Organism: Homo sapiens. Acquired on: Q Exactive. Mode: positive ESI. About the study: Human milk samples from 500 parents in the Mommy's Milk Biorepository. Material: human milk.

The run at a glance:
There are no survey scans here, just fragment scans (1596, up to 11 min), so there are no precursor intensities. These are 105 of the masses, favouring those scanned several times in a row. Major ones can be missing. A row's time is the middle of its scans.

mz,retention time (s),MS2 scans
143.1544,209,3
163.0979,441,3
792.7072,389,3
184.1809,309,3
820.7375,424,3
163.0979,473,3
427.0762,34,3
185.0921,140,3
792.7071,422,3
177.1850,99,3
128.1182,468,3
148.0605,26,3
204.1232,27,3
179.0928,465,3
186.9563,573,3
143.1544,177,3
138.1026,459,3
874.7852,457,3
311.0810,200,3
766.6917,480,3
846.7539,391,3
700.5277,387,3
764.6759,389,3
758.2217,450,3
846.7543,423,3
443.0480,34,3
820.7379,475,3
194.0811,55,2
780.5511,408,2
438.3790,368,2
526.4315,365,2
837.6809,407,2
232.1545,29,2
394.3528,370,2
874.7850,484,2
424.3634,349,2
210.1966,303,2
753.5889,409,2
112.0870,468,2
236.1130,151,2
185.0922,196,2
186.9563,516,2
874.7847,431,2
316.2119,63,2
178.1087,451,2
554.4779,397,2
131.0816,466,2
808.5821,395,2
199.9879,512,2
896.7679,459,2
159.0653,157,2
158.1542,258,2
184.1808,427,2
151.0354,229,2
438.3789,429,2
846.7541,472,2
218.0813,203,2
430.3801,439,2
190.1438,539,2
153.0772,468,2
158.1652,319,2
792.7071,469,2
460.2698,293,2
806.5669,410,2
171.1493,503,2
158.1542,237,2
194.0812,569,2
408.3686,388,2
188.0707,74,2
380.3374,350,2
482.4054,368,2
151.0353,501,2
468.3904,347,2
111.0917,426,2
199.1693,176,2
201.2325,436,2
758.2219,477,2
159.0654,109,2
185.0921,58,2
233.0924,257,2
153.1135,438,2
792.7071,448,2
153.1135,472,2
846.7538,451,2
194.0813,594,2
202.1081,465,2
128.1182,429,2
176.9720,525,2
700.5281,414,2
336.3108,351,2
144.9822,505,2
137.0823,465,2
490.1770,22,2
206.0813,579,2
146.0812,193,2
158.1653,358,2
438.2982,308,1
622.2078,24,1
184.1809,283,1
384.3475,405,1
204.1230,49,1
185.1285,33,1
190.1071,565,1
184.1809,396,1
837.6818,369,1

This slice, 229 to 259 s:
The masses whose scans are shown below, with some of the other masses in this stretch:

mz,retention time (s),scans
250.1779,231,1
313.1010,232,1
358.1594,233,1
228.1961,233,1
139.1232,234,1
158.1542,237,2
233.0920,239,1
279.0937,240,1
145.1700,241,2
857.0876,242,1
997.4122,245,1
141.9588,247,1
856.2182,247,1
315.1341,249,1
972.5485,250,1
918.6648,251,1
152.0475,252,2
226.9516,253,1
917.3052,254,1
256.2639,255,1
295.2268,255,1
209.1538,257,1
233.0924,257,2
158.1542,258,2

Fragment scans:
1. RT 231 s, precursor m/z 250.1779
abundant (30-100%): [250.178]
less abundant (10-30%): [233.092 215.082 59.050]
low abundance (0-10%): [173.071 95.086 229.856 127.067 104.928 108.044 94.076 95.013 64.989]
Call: Composition C13H25NNaO2+; not identified further. This ion alone may not settle the call.

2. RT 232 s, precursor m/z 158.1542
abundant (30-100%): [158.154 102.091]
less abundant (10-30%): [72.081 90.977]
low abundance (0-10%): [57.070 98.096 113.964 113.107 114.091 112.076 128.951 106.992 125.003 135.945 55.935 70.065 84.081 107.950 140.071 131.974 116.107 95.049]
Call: Fragments: 102.091 C5H12NO+, 98.096 C6H12N+, 72.081 C4H10N+, 57.070 C4H9+. C9H20NO+; most likely C9H19NO as [M+H]+. No structure assigned.
Candidates for C9H19NO [M+H]+, with the chance of each:
  N-(2-methylpropyl)pentanamide, CCCCC(=O)NCC(C)C 0.11
  3-methyl-N-(2-methylpropyl)butanamide, CC(C)CNC(=O)CC(C)C 0.08
  N,N-dibutylformamide, CCCCN(C=O)CCCC 0.04
  something else 0.77

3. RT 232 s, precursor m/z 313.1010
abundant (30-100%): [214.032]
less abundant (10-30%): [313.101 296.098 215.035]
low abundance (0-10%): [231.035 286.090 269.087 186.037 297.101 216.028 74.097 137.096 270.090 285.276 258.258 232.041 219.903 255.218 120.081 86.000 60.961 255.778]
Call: Peaks explained: 286.090 C16H16NO2S+, 214.032 C12H8NOS+. Tentative composition C17H17N2O2S+.

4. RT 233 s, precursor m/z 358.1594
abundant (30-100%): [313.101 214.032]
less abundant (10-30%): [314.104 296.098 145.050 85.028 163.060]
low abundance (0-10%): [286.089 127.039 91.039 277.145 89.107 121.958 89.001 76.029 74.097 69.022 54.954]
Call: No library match. No formula scored well. Mass differences fit C2H7N to 313.101. Fragments with one fitting formula: 163.060 C6H11O5+, 145.050 C6H9O4+, 127.039 C6H7O3+, 91.039 C3H7O3+, 85.028 C4H5O2+.

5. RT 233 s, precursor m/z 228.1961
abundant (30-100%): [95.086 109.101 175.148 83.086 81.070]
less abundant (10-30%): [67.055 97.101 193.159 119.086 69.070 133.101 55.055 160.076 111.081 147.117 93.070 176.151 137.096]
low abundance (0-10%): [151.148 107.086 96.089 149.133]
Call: Composition C13H26NO2+; not identified further. Likely class: Fatty Acyls.

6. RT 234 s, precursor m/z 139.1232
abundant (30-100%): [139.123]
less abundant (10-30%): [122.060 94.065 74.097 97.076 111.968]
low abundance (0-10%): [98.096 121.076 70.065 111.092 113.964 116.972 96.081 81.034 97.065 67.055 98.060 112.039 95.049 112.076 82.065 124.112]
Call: Assigned ions: 111.092 C6H11N2+, 98.096 C6H12N+, 97.076 C5H9N2+, 94.065 C6H8N+, 74.097 C4H12N+, 70.065 C4H8N+. Tentative composition C8H15N2+.

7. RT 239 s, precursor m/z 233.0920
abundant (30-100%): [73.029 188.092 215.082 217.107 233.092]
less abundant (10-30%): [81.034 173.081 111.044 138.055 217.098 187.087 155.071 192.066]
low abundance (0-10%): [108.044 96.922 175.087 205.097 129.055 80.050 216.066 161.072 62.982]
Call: Fragments: 215.082 C12H11N2O2+, 187.087 C11H11N2O+, 138.055 C7H8NO2+, 111.044 C6H7O2+, 81.034 C5H5O+, 73.029 C3H5O2+. Composition C12H13N2O3+; not identified further.

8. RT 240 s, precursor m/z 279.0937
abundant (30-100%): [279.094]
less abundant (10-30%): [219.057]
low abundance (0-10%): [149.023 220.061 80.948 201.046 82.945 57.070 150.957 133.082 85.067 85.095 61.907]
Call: Tentative composition C18H16OP+.

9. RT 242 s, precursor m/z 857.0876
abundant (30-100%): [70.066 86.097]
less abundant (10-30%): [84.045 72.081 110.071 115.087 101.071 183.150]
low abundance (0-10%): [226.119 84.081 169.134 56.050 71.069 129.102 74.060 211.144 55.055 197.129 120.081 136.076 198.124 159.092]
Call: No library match. No formula scored well. Fragments with one fitting formula: 110.071 C5H8N3+, 86.097 C5H12N+, 84.045 C4H6NO+, 72.081 C4H10N+, 70.066 C4H8N+. Often a marker: 86.097 (leucine or isoleucine immonium), 84.045 (glutamate or glutamine fragment), 70.066 (proline immonium); isomers are possible.

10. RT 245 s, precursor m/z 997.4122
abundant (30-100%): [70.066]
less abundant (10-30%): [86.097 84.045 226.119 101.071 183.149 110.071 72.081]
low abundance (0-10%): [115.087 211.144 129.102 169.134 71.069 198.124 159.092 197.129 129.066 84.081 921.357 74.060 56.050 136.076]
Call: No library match. No formula scored well. Fragments with one fitting formula: 110.071 C5H8N3+, 101.071 C4H9N2O+, 86.097 C5H12N+, 84.045 C4H6NO+, 70.066 C4H8N+. Often a marker: 86.097 (leucine or isoleucine immonium), 84.045 (glutamate or glutamine fragment), 70.066 (proline immonium); isomers are possible.

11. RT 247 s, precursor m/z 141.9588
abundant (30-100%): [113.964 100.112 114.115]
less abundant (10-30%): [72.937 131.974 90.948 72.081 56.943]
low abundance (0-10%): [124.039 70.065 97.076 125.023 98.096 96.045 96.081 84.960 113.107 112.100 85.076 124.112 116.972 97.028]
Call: Likely inorganic or metal-containing ion.

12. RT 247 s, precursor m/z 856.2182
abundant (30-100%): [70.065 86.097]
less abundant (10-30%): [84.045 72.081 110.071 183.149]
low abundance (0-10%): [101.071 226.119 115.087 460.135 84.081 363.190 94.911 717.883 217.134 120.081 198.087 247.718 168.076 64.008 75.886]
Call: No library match. No formula scored well. Fragments with one fitting formula: 110.071 C5H8N3+, 86.097 C5H12N+, 84.045 C4H6NO+, 72.081 C4H10N+, 70.065 C4H8N+. Often a marker: 86.097 (leucine or isoleucine immonium), 84.045 (glutamate or glutamine fragment), 70.065 (proline immonium); isomers are possible.

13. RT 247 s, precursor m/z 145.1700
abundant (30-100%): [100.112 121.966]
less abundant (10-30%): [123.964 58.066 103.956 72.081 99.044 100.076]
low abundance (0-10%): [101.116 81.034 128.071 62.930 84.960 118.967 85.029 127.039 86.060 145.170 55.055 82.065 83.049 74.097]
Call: Peaks explained: 100.112 C6H14N+, 72.081 C4H10N+, 58.066 C3H8N+. C8H21N2+; most likely C8H20N2 as [M+H]+. No structure assigned. Likely class: Organonitrogen compounds.
Candidates for C8H20N2 [M+H]+, with the chance of each:
  N,N'-diethylbutane-1,4-diamine, CCNCCCCNCC 0.32
  something else 0.68

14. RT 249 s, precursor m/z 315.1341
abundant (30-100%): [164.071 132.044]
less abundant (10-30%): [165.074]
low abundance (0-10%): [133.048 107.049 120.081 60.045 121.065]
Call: Assigned product ions: 164.071 C9H10NO2+, 132.044 C8H6NO+. [M+H]+ of C17H18N2O4, probably COC(=O)Nc1ccc(Cc2ccc(NC(=O)OC)cc2)cc1. Likely class: Benzene and substituted derivatives.
Candidates for C17H18N2O4 [M+H]+, with the chance of each:
  COC(=O)Nc1ccc(Cc2ccc(NC(=O)OC)cc2)cc1 0.74
  something else 0.26

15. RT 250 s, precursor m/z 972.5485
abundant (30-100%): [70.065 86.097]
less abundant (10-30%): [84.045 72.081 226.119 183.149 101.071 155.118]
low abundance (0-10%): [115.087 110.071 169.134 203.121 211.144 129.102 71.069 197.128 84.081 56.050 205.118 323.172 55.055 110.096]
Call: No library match. No formula scored well. Fragments with one fitting formula: 101.071 C4H9N2O+, 86.097 C5H12N+, 84.045 C4H6NO+, 72.081 C4H10N+, 70.065 C4H8N+. Often a marker: 86.097 (leucine or isoleucine immonium), 84.045 (glutamate or glutamine fragment), 70.065 (proline immonium); isomers are possible.

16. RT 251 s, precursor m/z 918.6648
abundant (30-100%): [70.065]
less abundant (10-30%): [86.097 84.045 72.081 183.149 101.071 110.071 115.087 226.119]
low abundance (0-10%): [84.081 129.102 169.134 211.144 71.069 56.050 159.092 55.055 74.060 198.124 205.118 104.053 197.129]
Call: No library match. No formula scored well. Fragments with one fitting formula: 101.071 C4H9N2O+, 86.097 C5H12N+, 84.045 C4H6NO+, 72.081 C4H10N+, 70.065 C4H8N+. Often a marker: 86.097 (leucine or isoleucine immonium), 84.045 (glutamate or glutamine fragment), 70.065 (proline immonium); isomers are possible.

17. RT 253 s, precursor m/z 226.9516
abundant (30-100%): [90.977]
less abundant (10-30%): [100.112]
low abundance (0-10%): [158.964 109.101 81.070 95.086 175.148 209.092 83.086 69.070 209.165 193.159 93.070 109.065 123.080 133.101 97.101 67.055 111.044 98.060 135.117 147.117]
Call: Likely salt cluster ion.

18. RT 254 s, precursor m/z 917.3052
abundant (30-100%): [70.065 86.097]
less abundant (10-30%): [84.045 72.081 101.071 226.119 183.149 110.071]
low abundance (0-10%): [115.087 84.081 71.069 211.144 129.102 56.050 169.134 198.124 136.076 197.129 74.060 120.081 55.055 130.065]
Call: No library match. No formula scored well. Fragments with one fitting formula: 101.071 C4H9N2O+, 86.097 C5H12N+, 84.045 C4H6NO+, 72.081 C4H10N+, 70.065 C4H8N+. Often a marker: 86.097 (leucine or isoleucine immonium), 84.045 (glutamate or glutamine fragment), 70.065 (proline immonium); isomers are possible.

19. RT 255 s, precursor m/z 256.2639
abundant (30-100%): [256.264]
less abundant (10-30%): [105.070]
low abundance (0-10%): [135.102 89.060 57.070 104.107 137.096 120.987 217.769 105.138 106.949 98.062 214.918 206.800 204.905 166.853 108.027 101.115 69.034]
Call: Composition C16H34NO+; not identified further. A better scan would help confirm this.

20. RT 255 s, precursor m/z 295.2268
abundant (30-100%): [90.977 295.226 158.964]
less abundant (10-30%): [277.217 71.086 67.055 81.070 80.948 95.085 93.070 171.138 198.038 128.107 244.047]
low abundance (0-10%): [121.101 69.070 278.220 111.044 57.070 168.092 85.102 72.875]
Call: Fragment formulas: 277.217 C18H29O2+, 81.070 C6H9+, 71.086 C5H11+, 67.055 C5H7+. C18H31O3+; most likely C18H30O3 as [M+H]+. No structure assigned.

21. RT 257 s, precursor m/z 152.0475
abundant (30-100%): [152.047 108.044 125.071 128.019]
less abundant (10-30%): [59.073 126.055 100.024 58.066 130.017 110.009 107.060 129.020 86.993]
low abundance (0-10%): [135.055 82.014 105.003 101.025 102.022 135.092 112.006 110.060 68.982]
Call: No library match. No formula scored well. Fragments with one fitting formula: 108.044 C6H6NO+, 58.066 C3H8N+.

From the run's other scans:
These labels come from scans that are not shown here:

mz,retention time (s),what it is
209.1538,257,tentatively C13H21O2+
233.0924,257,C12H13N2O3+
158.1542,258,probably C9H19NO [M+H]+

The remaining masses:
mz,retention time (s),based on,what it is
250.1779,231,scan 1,probably C13H25NNaO2+
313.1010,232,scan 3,tentatively C17H17N2O2S+
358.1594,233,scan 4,no label
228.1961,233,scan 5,C13H26NO2+
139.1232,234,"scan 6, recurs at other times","tentatively C8H15N2+ (perhaps background, or a peak's tail)"
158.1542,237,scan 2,probably C9H19NO [M+H]+
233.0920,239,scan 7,C12H13N2O3+
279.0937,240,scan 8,tentatively C18H16OP+
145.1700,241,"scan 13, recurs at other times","probably C8H20N2 [M+H]+ (perhaps background, or a peak's tail)"
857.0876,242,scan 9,no label
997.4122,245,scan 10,no label
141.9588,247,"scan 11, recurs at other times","probably an inorganic or metal-containing ion (perhaps background, or a peak's tail)"
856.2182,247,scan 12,no label
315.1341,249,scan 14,"likely COC(=O)Nc1ccc(Cc2ccc(NC(=O)OC)cc2)cc1, C17H18N2O4 [M+H]+, usually a lab contaminant"
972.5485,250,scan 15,no label
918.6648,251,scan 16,no label
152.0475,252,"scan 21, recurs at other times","no label (perhaps background, or a peak's tail)"
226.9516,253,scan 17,probably a salt cluster ion
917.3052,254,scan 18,no label
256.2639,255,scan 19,probably C16H34NO+
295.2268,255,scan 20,probably C18H30O3 [M+H]+